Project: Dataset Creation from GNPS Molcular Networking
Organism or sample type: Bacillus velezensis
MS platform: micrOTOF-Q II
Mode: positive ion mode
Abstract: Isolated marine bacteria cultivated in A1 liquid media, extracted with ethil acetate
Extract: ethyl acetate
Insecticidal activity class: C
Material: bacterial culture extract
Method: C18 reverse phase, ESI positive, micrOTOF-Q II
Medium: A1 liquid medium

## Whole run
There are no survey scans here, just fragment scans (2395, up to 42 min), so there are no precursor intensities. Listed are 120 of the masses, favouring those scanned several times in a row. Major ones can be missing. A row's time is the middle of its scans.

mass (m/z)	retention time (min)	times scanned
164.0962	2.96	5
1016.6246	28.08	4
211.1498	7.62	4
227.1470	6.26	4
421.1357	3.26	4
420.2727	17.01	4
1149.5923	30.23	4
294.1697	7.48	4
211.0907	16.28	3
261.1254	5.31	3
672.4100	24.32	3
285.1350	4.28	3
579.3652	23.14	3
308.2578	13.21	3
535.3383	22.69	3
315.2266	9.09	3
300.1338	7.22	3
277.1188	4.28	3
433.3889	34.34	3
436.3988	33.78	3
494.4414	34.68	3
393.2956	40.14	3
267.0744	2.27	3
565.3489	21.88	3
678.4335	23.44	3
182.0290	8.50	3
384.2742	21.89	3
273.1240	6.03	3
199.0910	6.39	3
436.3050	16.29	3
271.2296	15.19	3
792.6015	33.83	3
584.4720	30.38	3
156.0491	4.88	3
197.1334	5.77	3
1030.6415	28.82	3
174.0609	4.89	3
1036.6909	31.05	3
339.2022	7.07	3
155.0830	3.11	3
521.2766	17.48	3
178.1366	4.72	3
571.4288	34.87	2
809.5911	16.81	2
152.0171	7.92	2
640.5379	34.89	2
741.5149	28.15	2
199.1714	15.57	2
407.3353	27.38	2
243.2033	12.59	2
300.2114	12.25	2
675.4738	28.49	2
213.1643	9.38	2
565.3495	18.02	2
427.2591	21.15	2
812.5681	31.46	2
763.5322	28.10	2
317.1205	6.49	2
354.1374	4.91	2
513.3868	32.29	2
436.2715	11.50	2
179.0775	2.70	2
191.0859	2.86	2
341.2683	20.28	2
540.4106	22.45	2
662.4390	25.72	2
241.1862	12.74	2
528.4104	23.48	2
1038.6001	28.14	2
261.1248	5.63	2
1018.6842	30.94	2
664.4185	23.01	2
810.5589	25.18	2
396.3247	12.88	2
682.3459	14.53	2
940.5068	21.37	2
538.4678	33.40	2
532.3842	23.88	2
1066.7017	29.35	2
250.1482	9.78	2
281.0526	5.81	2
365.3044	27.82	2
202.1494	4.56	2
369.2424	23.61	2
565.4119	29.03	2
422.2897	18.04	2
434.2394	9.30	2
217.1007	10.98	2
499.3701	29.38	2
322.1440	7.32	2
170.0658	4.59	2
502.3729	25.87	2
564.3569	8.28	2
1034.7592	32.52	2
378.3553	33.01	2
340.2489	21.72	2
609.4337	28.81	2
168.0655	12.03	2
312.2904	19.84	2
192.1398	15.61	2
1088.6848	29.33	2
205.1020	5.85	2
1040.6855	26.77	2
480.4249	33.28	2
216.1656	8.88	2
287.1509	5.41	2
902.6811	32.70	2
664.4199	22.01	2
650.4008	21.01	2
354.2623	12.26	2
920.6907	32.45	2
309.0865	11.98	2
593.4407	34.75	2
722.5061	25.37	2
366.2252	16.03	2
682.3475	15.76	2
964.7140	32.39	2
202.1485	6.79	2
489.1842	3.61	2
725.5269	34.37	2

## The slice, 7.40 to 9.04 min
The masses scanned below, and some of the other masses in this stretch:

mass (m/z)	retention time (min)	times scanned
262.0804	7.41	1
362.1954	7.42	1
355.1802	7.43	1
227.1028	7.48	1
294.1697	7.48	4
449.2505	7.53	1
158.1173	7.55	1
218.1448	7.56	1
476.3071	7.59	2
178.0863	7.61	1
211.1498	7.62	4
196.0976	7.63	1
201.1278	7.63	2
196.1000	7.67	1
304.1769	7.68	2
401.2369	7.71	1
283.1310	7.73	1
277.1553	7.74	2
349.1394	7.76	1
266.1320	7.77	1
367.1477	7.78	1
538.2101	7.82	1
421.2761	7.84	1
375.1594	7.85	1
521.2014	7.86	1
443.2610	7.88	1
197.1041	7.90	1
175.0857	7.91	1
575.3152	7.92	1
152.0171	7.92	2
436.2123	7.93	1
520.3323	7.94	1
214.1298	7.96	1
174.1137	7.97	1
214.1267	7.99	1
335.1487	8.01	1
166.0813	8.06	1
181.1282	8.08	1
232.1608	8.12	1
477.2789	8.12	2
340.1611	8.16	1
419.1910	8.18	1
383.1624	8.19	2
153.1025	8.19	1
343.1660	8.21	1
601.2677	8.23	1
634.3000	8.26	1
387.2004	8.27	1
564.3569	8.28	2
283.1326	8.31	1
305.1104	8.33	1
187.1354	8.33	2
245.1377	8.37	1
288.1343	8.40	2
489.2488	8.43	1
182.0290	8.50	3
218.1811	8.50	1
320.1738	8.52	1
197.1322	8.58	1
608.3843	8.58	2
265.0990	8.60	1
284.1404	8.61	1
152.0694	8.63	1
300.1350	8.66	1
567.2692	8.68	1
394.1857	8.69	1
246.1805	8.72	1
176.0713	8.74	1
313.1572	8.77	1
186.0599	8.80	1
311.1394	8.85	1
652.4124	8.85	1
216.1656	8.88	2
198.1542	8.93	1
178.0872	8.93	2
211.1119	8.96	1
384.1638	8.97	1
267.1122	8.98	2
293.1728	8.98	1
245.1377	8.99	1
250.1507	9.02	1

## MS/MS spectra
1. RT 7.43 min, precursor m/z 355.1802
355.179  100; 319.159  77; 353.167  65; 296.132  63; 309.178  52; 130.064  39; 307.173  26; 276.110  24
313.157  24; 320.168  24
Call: Losses from the precursor: 2 H2O to 319.159, CH4S to 307.173.

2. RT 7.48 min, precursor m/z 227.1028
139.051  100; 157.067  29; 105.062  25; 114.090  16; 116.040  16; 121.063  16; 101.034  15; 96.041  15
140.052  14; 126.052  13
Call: Ion formula probably C10H15N2O4+. Estimated probability 0.69.
Chance of each structure for C10H14N2O4 [M+H]+:
  Proxibarbal, C=CCC1(CC(C)O)C(=O)NC(=O)NC1=O: 0.10
  not listed: 0.90
Peak formulas, by exact mass:
  101.034: C3H5N2O2+
  114.090: C6H12NO+
  121.063: C8H9O+
  139.051: C6H7N2O2+ (C4H8O2 lost)

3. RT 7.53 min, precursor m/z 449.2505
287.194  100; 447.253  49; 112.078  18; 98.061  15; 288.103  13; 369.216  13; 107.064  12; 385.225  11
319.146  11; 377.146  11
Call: Losses from the precursor: C6H10O5 to 287.194. By mass alone: 98.061 C5H8NO+.

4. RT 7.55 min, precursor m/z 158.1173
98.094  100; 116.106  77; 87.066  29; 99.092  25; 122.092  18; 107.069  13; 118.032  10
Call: C8H16NO2+; most likely C8H15NO2 as [M+H]+. No structure assigned. Much of the strong signal is not assigned to this ion.

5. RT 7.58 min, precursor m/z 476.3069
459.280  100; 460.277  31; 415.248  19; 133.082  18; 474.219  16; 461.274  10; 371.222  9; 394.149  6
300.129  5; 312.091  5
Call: Losses from the precursor: NH3 to 459.280.

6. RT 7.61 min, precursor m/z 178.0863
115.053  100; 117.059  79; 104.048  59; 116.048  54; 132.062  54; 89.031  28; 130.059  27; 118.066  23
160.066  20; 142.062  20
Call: C10H12NO2+; most likely C10H11NO2 as [M+H]+. No structure assigned. A better scan would help confirm this. Estimated probability 0.88.
Peak formulas, by exact mass:
  104.048: C7H6N+ (C3H6O2 lost)
  115.053: C9H7+ (CH5NO2 lost)
  116.048: C8H6N+ (C2H6O2 lost)
  118.066: C8H8N+ (C2H4O2 lost)

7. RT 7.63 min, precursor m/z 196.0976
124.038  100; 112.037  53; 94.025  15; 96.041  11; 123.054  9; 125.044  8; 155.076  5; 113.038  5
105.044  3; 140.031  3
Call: Ion formula probably C10H14NO3+. Another ion of the same compound would help confirm this. Estimated probability 0.77.
Peak formulas, by exact mass:
  112.037: C5H6NO2+ (C5H8O lost)
  124.038: C6H6NO2+ (C4H8O lost)

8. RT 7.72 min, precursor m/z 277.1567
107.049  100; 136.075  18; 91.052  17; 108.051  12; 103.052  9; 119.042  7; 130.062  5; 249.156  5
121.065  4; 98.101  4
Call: Likely Cyclo(Tyr-Leu), CC(C)CC1NC(=O)C(Cc2ccc(O)cc2)NC1=O or a close isomer (C15H20N2O3, [M+H]+). Estimated probability 0.76. Class: Carboxylic acids and derivatives.
Chance of each structure for C15H20N2O3 [M+H]+:
  Cyclo(Tyr-Leu), CC(C)CC1NC(=O)C(Cc2ccc(O)cc2)NC1=O: 0.27
  CCC(C)C1NC(=O)C(Cc2ccc(O)cc2)NC1=O: 0.14
  not listed: 0.59
Peak formulas, by exact mass:
  91.052: C7H7+
  103.052: C8H7+
  107.049: C7H7O+
  121.065: C8H9O+
  136.075: C8H10NO+
  249.156: C14H21N2O2+ (CO lost)

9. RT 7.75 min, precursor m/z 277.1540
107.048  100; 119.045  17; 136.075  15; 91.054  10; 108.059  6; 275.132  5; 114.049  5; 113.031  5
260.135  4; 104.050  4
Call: [M+H]+ of C15H20N2O3; a weak lead is Cyclo(Tyr-Leu), CC(C)CC1NC(=O)C(Cc2ccc(O)cc2)NC1=O or something close to it. Estimated probability 0.53. Class: Carboxylic acids and derivatives. A better scan would help confirm this.
Peak formulas, by exact mass:
  91.054: C7H7+
  107.048: C7H7O+
  119.045: C3H7N2O3+
  136.075: C8H10NO+

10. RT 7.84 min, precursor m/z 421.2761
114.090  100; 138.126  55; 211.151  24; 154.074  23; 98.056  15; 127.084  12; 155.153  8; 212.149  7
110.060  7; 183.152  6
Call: Ion formula probably C22H37N4O4+. Estimated probability 0.65.
Peak formulas, by exact mass:
  110.060: C6H8NO+
  114.090: C6H12NO+
  138.126: C9H16N+
  155.153: C9H19N2+

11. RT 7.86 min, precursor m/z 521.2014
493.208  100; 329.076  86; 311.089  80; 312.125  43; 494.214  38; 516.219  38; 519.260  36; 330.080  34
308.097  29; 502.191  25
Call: Losses from the precursor: CO to 493.208.

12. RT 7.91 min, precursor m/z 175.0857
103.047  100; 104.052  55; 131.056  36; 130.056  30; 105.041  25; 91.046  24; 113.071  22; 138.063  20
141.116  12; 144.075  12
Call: Ion formula probably C10H11N2O+. A better scan would help confirm this. Much of the strong signal is not assigned to this ion.

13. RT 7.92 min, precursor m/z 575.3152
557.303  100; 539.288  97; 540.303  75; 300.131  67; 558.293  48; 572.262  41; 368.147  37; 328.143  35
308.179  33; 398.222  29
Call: Losses from the precursor: H2O to 557.303, 2 H2O to 539.288.

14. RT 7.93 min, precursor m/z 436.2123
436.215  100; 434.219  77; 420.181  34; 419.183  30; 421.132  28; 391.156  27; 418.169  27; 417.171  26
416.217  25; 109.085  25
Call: Losses from the precursor: NH3 to 419.183.

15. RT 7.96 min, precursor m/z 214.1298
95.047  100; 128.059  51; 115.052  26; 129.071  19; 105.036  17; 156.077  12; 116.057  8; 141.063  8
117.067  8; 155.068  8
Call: Unassigned.

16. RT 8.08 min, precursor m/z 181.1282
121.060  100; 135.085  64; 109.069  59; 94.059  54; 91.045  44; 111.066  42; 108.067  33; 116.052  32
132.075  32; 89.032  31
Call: Losses from the precursor: C2H6O to 135.085.

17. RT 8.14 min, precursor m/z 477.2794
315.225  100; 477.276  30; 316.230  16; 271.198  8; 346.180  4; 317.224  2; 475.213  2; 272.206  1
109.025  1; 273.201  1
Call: Tentative formulas, best first: C26H41N2O4S+, score 0.16. Losses from the precursor: C6H10O5 to 315.225.

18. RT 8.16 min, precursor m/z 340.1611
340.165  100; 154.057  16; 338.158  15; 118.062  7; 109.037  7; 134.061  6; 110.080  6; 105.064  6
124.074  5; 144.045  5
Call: No confident match or formula.

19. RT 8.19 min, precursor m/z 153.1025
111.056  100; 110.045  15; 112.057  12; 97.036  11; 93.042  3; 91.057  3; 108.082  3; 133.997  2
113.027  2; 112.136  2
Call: Tentative formulas, best first: C8H13N2O+, score 0.36. Losses from the precursor: C3H6 to 111.056. By mass alone: 111.056 C5H7N2O+.

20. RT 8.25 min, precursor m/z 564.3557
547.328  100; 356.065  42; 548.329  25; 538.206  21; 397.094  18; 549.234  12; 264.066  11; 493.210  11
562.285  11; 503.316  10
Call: Ion formula probably C24H54NO13+. A better scan would help confirm this.

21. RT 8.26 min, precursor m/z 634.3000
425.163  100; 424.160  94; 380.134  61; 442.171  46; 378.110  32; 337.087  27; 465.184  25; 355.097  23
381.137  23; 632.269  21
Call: Unassigned.

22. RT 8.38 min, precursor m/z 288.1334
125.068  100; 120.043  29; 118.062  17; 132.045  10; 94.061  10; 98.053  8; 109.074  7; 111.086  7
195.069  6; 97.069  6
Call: Ion formula probably C15H18N3O3+. Much of the strong signal is not assigned to this ion.

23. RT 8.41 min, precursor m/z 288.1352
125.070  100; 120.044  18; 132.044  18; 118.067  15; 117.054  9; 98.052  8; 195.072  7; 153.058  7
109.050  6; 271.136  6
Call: Ion formula probably C15H18N3O3+. Estimated probability 0.80.
Peak formulas, by exact mass:
  117.054: C5H9O3+
  120.044: C7H6NO+
  125.070: C6H9N2O+
  132.044: C8H6NO+

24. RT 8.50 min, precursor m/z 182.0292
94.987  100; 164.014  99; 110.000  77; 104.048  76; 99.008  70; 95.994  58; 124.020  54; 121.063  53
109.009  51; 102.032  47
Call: Unknown.

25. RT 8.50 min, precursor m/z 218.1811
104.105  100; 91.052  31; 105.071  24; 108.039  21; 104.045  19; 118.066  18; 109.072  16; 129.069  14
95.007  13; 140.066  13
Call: No annotation.

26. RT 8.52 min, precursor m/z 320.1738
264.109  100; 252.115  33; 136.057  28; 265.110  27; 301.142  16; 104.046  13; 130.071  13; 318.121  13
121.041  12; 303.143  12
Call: Losses from the precursor: C4H8 to 264.109.

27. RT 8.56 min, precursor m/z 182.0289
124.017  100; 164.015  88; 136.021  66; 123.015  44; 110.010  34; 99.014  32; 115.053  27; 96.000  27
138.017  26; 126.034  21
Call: Losses from the precursor: CH2O2 to 136.021.

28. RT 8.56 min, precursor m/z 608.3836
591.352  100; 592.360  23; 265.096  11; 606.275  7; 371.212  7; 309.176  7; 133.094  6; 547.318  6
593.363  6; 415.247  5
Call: [M+NH4]+ of C26H54O14; best candidate, uncertain: HO-PEG13-OH, OCCOCCOCCOCCOCCOCCOCCOCCOCCOCCOCCOCCOCCO. A better scan would help confirm this. Estimated probability 0.70.
Chance of each structure for C26H54O14 [M+NH4]+:
  HO-PEG13-OH, OCCOCCOCCOCCOCCOCCOCCOCCOCCOCCOCCOCCOCCO: 0.70
  not listed: 0.30
Peak formulas, by exact mass:
  415.247: C18H39O10+
  591.352: C26H55O14+ (NH3 lost)

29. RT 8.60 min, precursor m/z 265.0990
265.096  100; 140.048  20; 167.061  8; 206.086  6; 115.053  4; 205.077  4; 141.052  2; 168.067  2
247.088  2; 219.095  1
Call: C16H13N2O2+; most likely C16H12N2O2 as [M+H]+. No structure assigned. Estimated probability 0.73.
Chance of each structure for C16H12N2O2 [M+H]+:
  Perlolyrine, OCc1ccc(-c2nccc3c2[nH]c2ccccc23)o1: 0.23
  OCc1ccc(-c2nccc3[nH]c4ccccc4c23)o1: 0.07
  not listed: 0.70
Peak formulas, by exact mass:
  115.053: C9H7+
  140.048: C10H6N+
  167.061: C11H7N2+ (C5H6O2 lost)
  205.077: C14H9N2+ (C2H4O2 lost)
  247.088: C16H11N2O+ (H2O lost)
  265.096: C16H13N2O2+ (precursor)

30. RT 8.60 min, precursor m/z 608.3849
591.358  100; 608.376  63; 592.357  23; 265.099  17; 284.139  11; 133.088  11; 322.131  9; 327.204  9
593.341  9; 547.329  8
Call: Ion formula probably C26H58NO14+. A better scan would help confirm this. Estimated probability 0.74.
Peak formulas, by exact mass:
  547.329: C24H51O13+ (C2H7NO lost)
  591.358: C26H55O14+ (NH3 lost)
  592.357: C25H54NO14+ (CH4 lost)
  608.376: C26H58NO14+ (precursor)

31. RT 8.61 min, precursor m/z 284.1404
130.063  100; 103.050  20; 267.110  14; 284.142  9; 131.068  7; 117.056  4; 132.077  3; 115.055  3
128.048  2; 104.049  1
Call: [M+H]+ of C16H17N3O2; a weak lead is cyclo(L-Trp-L-Pro), O=C1NC(Cc2c[nH]c3ccccc23)C(=O)N2CCCC12 or something close to it. Estimated probability 0.54.
Chance of each structure for C16H17N3O2 [M+H]+:
  cyclo(L-Trp-L-Pro), O=C1NC(Cc2c[nH]c3ccccc23)C(=O)N2CCCC12: 0.44
  not listed: 0.56
Peak formulas, by exact mass:
  103.050: C3H7N2O2+
  130.063: C9H8N+
  267.110: C16H15N2O2+ (NH3 lost)

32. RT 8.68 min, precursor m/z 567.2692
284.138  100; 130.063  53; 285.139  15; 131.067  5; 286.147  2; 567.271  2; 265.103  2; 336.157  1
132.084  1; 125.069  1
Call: Appears at about the same time as scan 31, and the two masses fit one molecule, C16H17N3O2, as [M+H]+ there and [2M+H]+ here. So this ion is probably C32H35N6O4+.
Peak formulas, by exact mass:
  130.063: C9H8N+
  284.138: C16H18N3O2+
  567.271: C32H35N6O4+ (precursor)

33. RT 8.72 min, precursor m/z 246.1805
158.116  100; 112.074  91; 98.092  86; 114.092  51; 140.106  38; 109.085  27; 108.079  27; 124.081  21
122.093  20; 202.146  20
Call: No annotation.

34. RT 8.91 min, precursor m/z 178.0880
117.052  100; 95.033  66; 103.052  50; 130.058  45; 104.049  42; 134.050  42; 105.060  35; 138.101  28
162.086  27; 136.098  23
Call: Ion formula probably C10H12NO2+. A better scan would help confirm this. Much of the strong signal is not assigned to this ion.

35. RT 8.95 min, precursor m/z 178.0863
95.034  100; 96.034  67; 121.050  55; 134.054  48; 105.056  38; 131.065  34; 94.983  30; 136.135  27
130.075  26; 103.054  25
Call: C10H12NO2+; most likely C10H11NO2 as [M+H]+. No structure assigned. Much of the strong signal is not assigned to this ion.

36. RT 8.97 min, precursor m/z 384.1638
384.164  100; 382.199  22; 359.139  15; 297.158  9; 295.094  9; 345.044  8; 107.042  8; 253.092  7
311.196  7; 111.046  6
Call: Unknown.

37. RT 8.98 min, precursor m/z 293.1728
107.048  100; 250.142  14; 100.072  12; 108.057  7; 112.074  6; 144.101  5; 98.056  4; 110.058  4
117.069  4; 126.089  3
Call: No confident match or formula.

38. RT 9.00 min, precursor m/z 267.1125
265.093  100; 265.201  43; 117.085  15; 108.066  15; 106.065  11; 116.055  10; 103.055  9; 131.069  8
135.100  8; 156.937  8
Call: Ion formula probably C16H15N2O2+. A better scan would help confirm this. Much of the strong signal is not assigned to this ion.

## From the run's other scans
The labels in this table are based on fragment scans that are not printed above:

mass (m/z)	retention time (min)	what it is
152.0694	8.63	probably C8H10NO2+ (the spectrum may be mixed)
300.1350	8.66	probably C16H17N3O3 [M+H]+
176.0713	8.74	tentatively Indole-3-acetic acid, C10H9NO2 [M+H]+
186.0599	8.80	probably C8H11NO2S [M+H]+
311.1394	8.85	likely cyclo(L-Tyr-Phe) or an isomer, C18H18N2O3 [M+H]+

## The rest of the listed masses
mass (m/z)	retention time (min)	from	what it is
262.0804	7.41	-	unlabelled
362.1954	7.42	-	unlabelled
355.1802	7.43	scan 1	unlabelled
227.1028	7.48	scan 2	tentatively C10H15N2O4+
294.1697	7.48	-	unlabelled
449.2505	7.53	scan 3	unlabelled
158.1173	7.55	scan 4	probably C8H15NO2 [M+H]+ (the spectrum may be mixed)
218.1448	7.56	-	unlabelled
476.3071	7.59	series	likely an ethoxylated polymer, in a series 44.026 Da apart in neutral mass
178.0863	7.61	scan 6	probably C10H11NO2 [M+H]+
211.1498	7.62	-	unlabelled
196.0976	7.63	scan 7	tentatively C10H14NO3+
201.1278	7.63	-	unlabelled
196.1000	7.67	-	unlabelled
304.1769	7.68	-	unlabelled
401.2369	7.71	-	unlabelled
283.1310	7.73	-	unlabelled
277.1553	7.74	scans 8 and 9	likely Cyclo(Tyr-Leu) or an isomer, C15H20N2O3 [M+H]+
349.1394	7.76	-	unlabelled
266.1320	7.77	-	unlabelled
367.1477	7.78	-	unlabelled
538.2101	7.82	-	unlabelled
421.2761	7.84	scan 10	tentatively C22H37N4O4+
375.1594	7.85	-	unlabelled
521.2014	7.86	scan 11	unlabelled
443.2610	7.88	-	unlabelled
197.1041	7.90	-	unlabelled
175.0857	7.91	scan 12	tentatively C10H11N2O+ (the spectrum may be mixed)
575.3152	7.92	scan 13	unlabelled
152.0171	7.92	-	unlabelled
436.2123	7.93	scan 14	unlabelled
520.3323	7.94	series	likely an ethoxylated polymer, in a series 44.026 Da apart in neutral mass
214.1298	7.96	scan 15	unlabelled
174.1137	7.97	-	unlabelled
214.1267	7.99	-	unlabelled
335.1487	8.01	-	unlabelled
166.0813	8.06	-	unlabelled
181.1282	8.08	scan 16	unlabelled
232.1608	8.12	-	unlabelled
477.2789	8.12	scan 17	unlabelled
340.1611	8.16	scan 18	unlabelled
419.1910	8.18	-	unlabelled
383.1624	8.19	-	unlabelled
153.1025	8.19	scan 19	unlabelled
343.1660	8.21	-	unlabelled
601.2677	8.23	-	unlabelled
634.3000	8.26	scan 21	unlabelled
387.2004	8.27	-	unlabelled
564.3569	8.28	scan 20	tentatively C24H54NO13+, in a PEG-type series, so probably a contaminant
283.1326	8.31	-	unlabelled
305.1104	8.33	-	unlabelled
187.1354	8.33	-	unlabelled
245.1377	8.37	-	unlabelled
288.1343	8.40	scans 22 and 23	tentatively C15H18N3O3+ (the spectrum may be mixed)
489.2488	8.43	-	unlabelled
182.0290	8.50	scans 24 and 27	unlabelled
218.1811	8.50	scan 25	unlabelled
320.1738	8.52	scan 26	unlabelled
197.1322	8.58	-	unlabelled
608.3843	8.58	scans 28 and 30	tentatively HO-PEG13-OH, C26H54O14 [M+NH4]+, usually a lab contaminant
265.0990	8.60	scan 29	probably C16H12N2O2 [M+H]+
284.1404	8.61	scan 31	tentatively cyclo(L-Trp-L-Pro) or an isomer, C16H17N3O2 [M+H]+
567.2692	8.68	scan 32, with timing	probably [2M+H]+ of the molecule that gives 284.1404 (tentatively cyclo(L-Trp-L-Pro) or an isomer)
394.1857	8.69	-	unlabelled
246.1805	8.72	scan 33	unlabelled
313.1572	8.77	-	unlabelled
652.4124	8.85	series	likely an ethoxylated polymer, in a series 44.026 Da apart in neutral mass
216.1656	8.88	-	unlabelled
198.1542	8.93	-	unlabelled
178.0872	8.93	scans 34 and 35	probably C10H11NO2 [M+H]+ (the spectrum may be mixed)
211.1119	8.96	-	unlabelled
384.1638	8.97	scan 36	unlabelled
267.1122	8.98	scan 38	tentatively C16H15N2O2+ (the spectrum may be mixed)
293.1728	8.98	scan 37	unlabelled
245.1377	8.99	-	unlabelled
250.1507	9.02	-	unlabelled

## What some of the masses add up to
- At 8.61 min, 2 masses probably come from one molecule, tentatively cyclo(L-Trp-L-Pro) or an isomer (C16H17N3O2): 284.1404 [M+H]+ and 567.2692 [2M+H]+.